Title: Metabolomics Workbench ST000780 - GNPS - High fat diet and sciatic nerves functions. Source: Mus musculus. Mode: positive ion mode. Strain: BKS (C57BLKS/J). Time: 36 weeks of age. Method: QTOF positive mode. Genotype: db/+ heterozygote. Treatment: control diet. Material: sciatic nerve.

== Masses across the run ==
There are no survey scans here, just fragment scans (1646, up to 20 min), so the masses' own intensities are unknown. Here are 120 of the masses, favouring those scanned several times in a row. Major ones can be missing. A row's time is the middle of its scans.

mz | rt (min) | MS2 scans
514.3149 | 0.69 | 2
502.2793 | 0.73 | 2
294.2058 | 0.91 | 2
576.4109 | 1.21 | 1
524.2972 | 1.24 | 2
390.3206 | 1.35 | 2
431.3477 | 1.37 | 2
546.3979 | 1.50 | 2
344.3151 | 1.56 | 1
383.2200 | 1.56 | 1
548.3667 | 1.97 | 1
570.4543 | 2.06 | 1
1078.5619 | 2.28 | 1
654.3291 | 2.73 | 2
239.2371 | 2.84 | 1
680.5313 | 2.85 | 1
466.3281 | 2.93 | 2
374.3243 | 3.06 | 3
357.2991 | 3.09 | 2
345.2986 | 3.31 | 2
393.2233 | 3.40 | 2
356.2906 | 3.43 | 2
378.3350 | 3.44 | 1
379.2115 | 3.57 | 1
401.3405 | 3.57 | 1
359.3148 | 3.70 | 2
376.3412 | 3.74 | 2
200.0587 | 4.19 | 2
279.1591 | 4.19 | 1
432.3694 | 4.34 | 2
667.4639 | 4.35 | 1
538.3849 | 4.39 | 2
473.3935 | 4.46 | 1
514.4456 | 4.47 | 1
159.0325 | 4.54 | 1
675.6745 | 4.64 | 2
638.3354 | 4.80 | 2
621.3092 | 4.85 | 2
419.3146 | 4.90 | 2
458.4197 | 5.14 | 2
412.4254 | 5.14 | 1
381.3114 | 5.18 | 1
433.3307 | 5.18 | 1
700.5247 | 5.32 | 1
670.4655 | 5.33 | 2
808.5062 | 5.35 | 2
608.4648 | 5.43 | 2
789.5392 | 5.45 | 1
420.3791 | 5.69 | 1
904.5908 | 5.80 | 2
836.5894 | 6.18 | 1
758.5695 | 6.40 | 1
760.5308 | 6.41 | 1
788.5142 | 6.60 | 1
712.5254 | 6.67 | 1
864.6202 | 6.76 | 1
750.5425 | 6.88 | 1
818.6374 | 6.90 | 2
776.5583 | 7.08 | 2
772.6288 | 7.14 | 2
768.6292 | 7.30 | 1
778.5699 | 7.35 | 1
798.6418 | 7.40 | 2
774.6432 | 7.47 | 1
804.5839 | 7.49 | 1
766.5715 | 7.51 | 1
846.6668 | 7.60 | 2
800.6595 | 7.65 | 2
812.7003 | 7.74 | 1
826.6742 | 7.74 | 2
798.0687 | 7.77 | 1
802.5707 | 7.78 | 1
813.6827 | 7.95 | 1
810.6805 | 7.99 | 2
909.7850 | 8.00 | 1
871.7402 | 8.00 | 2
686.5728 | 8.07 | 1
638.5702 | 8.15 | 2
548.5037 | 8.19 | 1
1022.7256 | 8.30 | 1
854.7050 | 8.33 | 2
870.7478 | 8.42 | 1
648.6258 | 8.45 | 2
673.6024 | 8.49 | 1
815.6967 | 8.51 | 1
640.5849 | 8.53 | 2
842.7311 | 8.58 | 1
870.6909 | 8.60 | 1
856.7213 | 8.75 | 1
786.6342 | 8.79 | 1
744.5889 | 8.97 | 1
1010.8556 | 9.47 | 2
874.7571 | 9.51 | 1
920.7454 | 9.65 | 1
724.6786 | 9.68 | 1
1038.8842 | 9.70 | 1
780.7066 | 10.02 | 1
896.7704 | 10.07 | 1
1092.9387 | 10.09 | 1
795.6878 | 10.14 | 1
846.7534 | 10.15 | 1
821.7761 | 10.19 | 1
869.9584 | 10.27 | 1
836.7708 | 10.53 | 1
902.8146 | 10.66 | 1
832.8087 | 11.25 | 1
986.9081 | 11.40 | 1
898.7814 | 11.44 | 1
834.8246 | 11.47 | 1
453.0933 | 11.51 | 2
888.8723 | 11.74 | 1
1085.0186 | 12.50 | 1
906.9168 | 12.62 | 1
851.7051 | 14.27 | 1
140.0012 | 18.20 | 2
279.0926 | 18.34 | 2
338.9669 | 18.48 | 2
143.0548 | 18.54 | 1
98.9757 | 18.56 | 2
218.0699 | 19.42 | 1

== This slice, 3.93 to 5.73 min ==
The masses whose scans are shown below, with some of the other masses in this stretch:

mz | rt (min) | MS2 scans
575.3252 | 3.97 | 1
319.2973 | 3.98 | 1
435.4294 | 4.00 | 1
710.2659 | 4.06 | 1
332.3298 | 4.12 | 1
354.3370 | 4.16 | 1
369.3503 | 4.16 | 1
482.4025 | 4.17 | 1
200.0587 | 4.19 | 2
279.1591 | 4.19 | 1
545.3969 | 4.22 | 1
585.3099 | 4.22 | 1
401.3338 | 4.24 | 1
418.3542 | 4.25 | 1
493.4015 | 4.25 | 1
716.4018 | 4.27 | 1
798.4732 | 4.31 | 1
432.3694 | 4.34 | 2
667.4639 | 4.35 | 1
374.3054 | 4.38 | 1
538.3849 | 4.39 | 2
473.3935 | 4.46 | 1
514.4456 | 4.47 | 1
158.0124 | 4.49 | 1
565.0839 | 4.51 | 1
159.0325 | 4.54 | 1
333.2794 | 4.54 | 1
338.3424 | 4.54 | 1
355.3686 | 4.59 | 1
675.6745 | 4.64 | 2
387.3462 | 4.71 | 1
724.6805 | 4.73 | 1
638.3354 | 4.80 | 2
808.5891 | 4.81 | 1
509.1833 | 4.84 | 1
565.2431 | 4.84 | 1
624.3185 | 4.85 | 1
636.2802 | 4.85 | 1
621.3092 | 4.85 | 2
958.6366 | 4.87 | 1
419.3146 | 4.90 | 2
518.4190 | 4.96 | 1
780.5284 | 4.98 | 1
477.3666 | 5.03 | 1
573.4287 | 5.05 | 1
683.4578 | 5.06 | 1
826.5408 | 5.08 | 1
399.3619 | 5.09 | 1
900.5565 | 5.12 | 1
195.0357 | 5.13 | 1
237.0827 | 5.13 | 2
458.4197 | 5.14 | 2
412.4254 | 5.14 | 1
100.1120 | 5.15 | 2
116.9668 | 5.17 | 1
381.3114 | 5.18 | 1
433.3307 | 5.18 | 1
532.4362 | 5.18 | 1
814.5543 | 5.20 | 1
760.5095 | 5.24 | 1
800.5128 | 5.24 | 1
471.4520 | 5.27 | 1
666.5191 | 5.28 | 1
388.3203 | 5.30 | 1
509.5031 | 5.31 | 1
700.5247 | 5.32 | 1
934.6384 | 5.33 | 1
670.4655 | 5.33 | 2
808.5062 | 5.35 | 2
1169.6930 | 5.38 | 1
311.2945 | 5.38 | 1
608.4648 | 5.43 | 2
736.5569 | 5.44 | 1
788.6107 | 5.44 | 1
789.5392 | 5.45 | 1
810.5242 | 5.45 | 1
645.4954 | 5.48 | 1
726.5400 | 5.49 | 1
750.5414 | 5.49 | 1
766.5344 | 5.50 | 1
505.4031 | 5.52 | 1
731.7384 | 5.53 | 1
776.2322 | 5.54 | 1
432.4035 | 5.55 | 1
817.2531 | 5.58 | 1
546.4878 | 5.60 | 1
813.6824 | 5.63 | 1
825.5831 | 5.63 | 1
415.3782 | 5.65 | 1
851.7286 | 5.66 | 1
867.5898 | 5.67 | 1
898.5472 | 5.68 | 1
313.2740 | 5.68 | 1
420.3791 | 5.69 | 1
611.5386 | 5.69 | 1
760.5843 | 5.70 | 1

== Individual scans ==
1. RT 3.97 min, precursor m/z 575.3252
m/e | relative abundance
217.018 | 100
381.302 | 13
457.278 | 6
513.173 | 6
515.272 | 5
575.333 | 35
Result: Tentative formulas, best first: C29H53O7P2+ 0.30. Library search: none.

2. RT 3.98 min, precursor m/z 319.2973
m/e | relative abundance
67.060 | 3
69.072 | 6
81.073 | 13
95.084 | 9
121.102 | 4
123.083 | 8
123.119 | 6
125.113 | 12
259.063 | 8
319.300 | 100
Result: Ion formula probably C22H39O+. A better scan would help confirm this.

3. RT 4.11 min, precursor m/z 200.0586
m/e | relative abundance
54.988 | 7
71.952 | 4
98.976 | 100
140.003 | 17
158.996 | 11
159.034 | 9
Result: Probably not a sample metabolite as such: calcium adduct ion, CaC7H14NO3+. (p = 0.58)

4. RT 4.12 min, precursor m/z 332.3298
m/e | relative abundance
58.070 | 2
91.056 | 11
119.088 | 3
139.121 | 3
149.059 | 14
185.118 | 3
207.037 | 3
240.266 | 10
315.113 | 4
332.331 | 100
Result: The ion is C23H42N+. A better scan would help confirm this.

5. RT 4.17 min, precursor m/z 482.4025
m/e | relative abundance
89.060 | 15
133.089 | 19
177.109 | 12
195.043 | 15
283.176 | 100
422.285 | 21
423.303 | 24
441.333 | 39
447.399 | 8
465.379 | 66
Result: C25H56NO7+; most likely C25H52O7 as [M+NH4]+. No structure assigned. A better scan would help confirm this. (p = 0.88).
Candidates for C25H52O7 [M+NH4]+, with the chance of each: 0.21 CCCCCCCCCCCCCOCCOCCOCCOCCOCCOCCO; 0.07 CCCCCCCCCCCC(C)OCCOCCOCCOCCOCCOCCO (in silico); 0.72 not listed
Peak formulas, by exact mass: 283.176 = C12H27O7+; 465.379 = C25H53O7+

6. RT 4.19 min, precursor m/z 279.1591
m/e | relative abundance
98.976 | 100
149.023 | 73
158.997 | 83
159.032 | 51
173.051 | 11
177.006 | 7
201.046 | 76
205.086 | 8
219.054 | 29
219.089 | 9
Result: Probably not a sample metabolite as such: calcium adduct ion, CaC10H27N2O4+. (p = 0.73)

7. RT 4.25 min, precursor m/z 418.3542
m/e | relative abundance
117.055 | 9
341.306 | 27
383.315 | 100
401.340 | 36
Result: C23H48NO5+; most likely C23H44O5 as [M+NH4]+. No structure assigned. (p = 0.95). Likely class: Glycerolipids.
Peak formulas, by exact mass: 117.055 = C5H9O3+; 341.306 = C21H41O3+; 383.315 = C23H43O4+

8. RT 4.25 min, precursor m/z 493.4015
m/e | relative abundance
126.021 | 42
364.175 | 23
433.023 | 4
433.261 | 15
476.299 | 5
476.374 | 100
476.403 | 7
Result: Ion formula probably C26H57N2O4S+. Another ion of the same compound would help confirm this.

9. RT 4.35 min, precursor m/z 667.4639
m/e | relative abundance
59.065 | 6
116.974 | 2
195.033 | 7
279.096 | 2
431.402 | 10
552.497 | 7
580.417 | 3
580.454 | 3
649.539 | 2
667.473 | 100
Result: Ion formula probably C40H63N2O6+. Another ion of the same compound would help confirm this.

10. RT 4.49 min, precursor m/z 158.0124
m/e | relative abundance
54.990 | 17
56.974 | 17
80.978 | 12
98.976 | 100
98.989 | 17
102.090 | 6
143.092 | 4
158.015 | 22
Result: Reads as inorganic or metal-containing ion. (p = 0.80)

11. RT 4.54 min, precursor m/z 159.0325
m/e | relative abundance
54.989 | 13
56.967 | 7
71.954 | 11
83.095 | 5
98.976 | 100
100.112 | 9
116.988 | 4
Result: Reads as inorganic or metal-containing ion. (p = 0.80)

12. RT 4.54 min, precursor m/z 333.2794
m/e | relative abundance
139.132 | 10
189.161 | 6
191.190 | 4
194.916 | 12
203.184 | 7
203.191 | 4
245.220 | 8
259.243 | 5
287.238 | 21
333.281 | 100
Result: Ion formula probably C22H37O2+. A better scan would help confirm this.

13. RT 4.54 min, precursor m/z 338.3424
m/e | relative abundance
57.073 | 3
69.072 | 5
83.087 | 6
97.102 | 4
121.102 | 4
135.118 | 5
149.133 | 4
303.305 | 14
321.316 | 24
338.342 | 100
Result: Tentatively the lipid FA 22:1 amide (C22H43NO, [M+H]+). (p = 0.51).
Peak formulas, by exact mass: 83.087 = C6H11+; 97.102 = C7H13+; 121.102 = C9H13+; 135.118 = C10H15+; 149.133 = C11H17+; 303.305 = C22H39+; 321.316 = C22H41O+; 338.342 = C22H44NO+ precursor

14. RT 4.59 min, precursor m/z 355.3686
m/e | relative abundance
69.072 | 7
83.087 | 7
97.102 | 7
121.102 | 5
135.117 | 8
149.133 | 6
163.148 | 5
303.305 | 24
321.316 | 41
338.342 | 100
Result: Elutes with scan 13, and together they fit one molecule, C22H43NO, as [M+H]+ there and [M+NH4]+ here. That would make the ion C22H47N2O+.
Peak formulas, by exact mass: 121.102 = C9H13+; 135.117 = C10H15+; 149.133 = C11H17+; 163.148 = C12H19+; 338.342 = C22H44NO+

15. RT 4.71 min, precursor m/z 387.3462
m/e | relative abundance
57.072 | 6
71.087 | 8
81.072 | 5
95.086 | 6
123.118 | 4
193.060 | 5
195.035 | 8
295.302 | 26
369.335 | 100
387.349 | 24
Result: Tentatively the lipid MG 20:0 (C23H46O4, [M+H]+). A better scan would help confirm this. (p = 0.58).
Peak formulas, by exact mass: 95.086 = C7H11+; 369.335 = C23H45O3+; 387.349 = C23H47O4+ precursor

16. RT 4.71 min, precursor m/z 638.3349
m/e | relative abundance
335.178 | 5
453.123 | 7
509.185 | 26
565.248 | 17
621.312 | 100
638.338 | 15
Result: Ion formula probably C33H54NO7P2+. (p = 0.59).
Candidates for C33H50O7P2 [M+NH4]+, with the chance of each: 0.39 CC(C)(C)c1ccc(OP2OCC3(CO2)COP(=O)(Oc2ccc(C(C)(C)C)cc2C(C)(C)C)OC3)c(C(C)(C)C)c1; 0.61 not listed
Peak formulas, by exact mass: 453.123 = C21H27O7P2+; 509.185 = C25H35O7P2+; 565.248 = C29H43O7P2+; 621.312 = C33H51O7P2+; 638.338 = C33H54NO7P2+ precursor

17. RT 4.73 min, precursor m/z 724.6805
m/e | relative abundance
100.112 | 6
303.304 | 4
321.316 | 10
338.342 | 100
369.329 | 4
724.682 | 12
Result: Ion formula probably C45H90NO5+. (p = 0.66).
Peak formulas, by exact mass: 303.304 = C22H39+; 321.316 = C22H41O+; 338.342 = C22H44NO+; 724.682 = C45H90NO5+ precursor

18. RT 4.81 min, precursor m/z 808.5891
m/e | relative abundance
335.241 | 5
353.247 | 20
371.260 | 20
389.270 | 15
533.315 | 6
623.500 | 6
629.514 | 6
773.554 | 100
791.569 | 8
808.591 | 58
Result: Ion formula probably C46H82NO10+. A better scan would help confirm this. (p = 0.77).
Peak formulas, by exact mass: 353.247 = C24H33O2+; 371.260 = C24H35O3+; 389.270 = C24H37O4+; 629.514 = C40H69O5+; 773.554 = C46H77O9+; 791.569 = C46H79O10+; 808.591 = C46H82NO10+ precursor

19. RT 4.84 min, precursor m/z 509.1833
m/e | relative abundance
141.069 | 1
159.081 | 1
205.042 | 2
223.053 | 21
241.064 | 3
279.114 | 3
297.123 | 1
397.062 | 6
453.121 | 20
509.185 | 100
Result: Reads as metal adduct ion. (p = 0.66)

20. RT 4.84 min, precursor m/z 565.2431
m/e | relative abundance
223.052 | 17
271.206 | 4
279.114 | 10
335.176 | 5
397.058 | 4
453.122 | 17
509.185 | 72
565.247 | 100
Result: Ion formula probably C29H43O7P2+. (p = 0.58).
Peak formulas, by exact mass: 223.052 = C11H12O3P+; 271.206 = C19H27O+; 453.122 = C21H27O7P2+; 509.185 = C25H35O7P2+; 565.247 = C29H43O7P2+ precursor

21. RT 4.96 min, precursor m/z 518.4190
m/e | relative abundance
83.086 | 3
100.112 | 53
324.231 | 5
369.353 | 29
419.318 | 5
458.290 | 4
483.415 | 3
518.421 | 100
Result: Tentative formulas, best first: C32H56NO4+ 0.76. Under C32H56NO4+: assigned product ions: 419.318 C26H43O4+, 369.353 C27H45+, 100.112 C6H14N+, 83.086 C6H11+. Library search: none.

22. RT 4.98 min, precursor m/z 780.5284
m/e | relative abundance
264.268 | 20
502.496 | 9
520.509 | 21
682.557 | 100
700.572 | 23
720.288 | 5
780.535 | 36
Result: The ion is C40H78NO11S+.

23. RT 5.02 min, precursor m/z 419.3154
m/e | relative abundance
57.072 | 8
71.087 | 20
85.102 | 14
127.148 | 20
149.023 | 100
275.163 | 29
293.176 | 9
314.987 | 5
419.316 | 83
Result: Likely Diisononyl phthalate, CC(C)CCCCCCOC(=O)c1ccccc1C(=O)OCCCCCCC(C)C or a close isomer (C26H42O4, [M+H]+). (p = 0.76). Likely class: Benzene and substituted derivatives.
Peak formulas, by exact mass: 85.102 = C6H13+; 127.148 = C9H19+; 149.023 = C8H5O3+; 275.163 = C17H23O3+; 293.176 = C17H25O4+; 419.316 = C26H43O4+ precursor

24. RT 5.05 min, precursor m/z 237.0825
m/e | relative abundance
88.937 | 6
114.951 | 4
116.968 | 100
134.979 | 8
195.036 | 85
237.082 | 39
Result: Reads as inorganic or metal-containing ion. (p = 0.93)

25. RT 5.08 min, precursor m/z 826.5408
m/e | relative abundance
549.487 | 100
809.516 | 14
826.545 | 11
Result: C41H81NO13P+; most likely C41H77O13P as [M+NH4]+. No structure assigned. (p = 0.77). Likely class: Glycerophospholipids. A better scan would help confirm this.
Peak formulas, by exact mass: 549.487 = C35H65O4+; 809.516 = C41H78O13P+; 826.545 = C41H81NO13P+ precursor

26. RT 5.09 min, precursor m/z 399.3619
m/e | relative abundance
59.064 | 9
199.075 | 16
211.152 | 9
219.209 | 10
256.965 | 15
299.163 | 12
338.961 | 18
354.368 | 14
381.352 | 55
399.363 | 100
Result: Ion formula probably C28H47O+.

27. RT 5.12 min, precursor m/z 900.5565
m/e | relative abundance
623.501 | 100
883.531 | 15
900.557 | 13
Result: C47H83NO13P+; most likely C47H79O13P as [M+NH4]+. No structure assigned. (p = 0.90).
Peak formulas, by exact mass: 883.531 = C47H80O13P+; 900.557 = C47H83NO13P+ precursor

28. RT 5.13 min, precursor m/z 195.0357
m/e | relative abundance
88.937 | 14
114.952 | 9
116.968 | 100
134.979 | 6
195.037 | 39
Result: Reads as inorganic or metal-containing ion. (p = 0.80)

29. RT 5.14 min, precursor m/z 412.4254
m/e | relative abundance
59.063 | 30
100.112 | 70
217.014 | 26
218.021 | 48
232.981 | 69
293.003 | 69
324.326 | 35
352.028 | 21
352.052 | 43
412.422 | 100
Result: By mass alone: 100.112 C6H14N+. No confident formula. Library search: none.

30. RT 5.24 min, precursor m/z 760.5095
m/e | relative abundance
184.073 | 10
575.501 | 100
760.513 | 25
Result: Probably PS 34:2, C40H74NO10P, as [M+H]+. (p = 0.87).
Peak formulas, by exact mass: 184.073 = C5H15NO4P+; 575.501 = C37H67O4+; 760.513 = C40H75NO10P+ precursor

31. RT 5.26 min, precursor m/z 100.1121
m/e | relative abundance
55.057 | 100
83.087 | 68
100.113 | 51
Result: The ion is C6H14N+.

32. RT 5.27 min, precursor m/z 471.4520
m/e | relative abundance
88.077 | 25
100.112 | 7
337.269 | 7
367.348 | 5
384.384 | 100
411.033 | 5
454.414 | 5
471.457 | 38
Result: By mass alone: 100.112 C6H14N+. Tentative formulas, best first: C28H59N2O3+ 0.13. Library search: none.

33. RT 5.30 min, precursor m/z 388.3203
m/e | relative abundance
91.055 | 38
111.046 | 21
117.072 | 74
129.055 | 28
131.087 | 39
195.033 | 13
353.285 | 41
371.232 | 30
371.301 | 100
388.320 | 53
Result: Ion formula probably C25H42NO2+. Some main peaks are unassigned, so the spectrum may be mixed.

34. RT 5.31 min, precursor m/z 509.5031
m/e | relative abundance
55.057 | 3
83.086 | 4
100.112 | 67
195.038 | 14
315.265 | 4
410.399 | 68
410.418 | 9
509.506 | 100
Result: Tentative formulas, best first: C32H65N2O2+ 0.55. If right, neutral C32H64N2O2, [M+H]+. Under C32H65N2O2+: assigned product ions: 410.399 C26H52NO2+, 100.112 C6H14N+, 83.086 C6H11+. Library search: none.

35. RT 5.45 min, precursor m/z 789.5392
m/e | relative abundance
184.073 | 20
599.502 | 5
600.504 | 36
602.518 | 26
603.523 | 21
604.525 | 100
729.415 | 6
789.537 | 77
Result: Probably PS 35:3, C41H74NO10P, as [M+NH4]+. (p = 0.82).
Peak formulas, by exact mass: 184.073 = C5H15NO4P+; 602.518 = C38H68NO4+; 789.537 = C41H78N2O10P+ precursor

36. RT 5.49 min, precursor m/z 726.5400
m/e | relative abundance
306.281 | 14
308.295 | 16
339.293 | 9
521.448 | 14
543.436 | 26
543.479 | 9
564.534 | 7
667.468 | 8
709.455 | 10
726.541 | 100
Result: Ion formula probably C41H77NO7P+. (p = 0.61).
Peak formulas, by exact mass: 306.281 = C20H36NO+; 308.295 = C20H38NO+; 339.293 = C24H37N+•; 543.479 = C36H63O3+; 564.534 = C36H70NO3+; 667.468 = C38H68O7P+; 726.541 = C41H77NO7P+ precursor

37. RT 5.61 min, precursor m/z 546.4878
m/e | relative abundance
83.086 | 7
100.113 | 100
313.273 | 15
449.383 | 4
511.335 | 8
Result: Tentative formulas, best first: C35H64NO3+ 0.74. If right, neutral C35H63NO3, [M+H]+. Under C35H64NO3+: peaks explained: 313.273 C19H37O3+, 100.113 C6H14N+, 83.086 C6H11+. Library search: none.

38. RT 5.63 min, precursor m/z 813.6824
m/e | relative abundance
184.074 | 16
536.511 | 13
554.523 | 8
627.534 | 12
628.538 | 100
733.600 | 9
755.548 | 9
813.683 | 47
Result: Ion formula probably C47H94N2O6P+.

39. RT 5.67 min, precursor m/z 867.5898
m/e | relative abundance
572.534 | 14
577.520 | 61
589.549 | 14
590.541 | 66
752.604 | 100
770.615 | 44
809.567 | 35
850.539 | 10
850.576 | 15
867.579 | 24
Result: Ion formula probably C44H87N2O12S+. Another ion of the same compound would help confirm this. (p = 0.67).
Peak formulas, by exact mass: 577.520 = C37H69O4+; 770.615 = C44H84NO9+; 850.576 = C44H84NO12S+

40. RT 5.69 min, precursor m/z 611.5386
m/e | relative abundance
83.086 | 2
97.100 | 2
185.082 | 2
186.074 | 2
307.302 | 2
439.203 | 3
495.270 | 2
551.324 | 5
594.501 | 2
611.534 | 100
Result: By mass alone: 97.100 C7H13+, 83.086 C6H11+. No confident formula. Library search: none.

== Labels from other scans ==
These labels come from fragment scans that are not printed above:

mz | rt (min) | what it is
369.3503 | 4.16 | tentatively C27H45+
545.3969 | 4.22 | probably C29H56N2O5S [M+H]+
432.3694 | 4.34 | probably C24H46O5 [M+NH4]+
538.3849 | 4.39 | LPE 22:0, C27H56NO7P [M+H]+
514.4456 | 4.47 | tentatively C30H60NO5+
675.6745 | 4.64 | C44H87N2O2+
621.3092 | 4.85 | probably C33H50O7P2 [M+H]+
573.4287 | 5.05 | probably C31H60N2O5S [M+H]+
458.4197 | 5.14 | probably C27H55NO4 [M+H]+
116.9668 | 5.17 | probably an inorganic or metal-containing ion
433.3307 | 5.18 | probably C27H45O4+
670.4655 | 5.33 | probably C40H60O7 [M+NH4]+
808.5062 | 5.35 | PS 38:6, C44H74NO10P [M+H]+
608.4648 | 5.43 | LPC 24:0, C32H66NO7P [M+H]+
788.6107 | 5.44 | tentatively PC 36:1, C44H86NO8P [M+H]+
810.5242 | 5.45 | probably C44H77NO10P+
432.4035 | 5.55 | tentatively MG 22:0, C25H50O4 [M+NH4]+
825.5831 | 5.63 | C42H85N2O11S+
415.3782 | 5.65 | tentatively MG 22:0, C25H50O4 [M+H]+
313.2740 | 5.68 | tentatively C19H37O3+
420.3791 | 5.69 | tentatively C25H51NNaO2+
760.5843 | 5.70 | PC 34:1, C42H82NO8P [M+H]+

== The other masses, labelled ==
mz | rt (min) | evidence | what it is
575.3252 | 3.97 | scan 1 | unassigned
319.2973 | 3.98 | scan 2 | tentatively C22H39O+
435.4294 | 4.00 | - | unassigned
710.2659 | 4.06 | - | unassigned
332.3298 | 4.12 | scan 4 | probably C23H42N+
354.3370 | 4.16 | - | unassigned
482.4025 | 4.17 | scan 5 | probably C25H52O7 [M+NH4]+
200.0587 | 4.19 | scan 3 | probably a calcium adduct ion
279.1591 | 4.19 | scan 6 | probably a calcium adduct ion
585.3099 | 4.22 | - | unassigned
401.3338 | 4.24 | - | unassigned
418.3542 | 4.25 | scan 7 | probably C23H44O5 [M+NH4]+
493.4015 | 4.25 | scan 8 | tentatively C26H57N2O4S+
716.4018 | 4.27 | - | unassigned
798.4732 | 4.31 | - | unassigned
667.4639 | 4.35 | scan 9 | tentatively C40H63N2O6+
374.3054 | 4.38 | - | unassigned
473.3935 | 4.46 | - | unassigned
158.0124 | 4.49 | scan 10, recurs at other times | probably an inorganic or metal-containing ion (perhaps background, or a peak's tail)
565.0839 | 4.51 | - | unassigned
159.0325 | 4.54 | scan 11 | probably an inorganic or metal-containing ion
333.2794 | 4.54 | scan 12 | tentatively C22H37O2+
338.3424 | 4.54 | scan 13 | tentatively FA 22:1 amide, C22H43NO [M+H]+, usually a lab contaminant
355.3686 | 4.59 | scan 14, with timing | probably [M+NH4]+ of the molecule that gives 338.3424 (tentatively FA 22:1 amide), usually a lab contaminant
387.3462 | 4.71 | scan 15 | tentatively MG 20:0, C23H46O4 [M+H]+
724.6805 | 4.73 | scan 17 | tentatively C45H90NO5+
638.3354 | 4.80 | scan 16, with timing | probably [M+NH4]+ of the molecule that gives 621.3092 (C33H50O7P2)
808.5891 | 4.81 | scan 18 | tentatively C46H82NO10+
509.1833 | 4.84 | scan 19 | probably a metal adduct ion
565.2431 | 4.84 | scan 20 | tentatively C29H43O7P2+
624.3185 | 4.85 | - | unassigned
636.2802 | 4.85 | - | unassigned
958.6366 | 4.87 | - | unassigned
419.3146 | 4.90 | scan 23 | likely Diisononyl phthalate or an isomer, C26H42O4 [M+H]+, usually a lab contaminant
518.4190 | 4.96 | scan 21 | unassigned
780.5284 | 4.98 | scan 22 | probably C40H78NO11S+
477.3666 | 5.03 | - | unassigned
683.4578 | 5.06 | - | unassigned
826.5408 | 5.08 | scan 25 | probably C41H77O13P [M+NH4]+
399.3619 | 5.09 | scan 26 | tentatively C28H47O+
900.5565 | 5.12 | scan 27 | probably C47H79O13P [M+NH4]+
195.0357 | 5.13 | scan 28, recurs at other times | probably an inorganic or metal-containing ion (perhaps background, or a peak's tail)
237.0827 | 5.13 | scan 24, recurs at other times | probably an inorganic or metal-containing ion (perhaps background, or a peak's tail)
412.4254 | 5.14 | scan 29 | unassigned
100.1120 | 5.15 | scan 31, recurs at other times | probably C6H14N+ (perhaps background, or a peak's tail)
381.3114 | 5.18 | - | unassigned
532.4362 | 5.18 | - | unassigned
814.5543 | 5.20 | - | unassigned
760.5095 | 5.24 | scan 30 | likely PS 34:2, C40H74NO10P [M+H]+
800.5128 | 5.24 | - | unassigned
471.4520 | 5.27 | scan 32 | unassigned
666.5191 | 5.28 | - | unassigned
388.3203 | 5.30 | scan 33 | tentatively C25H42NO2+ (the spectrum may be mixed)
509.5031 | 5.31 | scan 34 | unassigned
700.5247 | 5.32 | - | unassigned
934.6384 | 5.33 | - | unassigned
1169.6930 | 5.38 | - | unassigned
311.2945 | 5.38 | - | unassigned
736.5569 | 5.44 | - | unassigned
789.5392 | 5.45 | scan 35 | likely PS 35:3, C41H74NO10P [M+NH4]+
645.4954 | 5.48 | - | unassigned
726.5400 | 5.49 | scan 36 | tentatively C41H77NO7P+
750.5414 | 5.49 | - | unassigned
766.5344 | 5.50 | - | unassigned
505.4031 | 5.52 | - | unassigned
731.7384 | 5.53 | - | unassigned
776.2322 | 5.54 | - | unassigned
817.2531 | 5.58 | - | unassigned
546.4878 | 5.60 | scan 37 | unassigned
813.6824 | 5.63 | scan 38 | tentatively C47H94N2O6P+
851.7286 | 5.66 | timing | probably [2M+Na]+ of the molecule that gives 415.3782 (tentatively MG 22:0)
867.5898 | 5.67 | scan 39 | tentatively C44H87N2O12S+
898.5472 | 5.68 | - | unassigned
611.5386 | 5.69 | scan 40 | unassigned

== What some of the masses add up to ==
- At 4.54 min, 2 masses probably come from one molecule, tentatively FA 22:1 amide (C22H43NO), usually a lab contaminant: 338.3424 [M+H]+ and 355.3686 [M+NH4]+.
- At 4.85 min, 2 masses probably come from one molecule, C33H50O7P2: 621.3092 [M+H]+ and 638.3354 [M+NH4]+.
- At 5.65 min, 2 masses probably come from one molecule, tentatively MG 22:0 (C25H50O4): 415.3782 [M+H]+ and 851.7286 [2M+Na]+.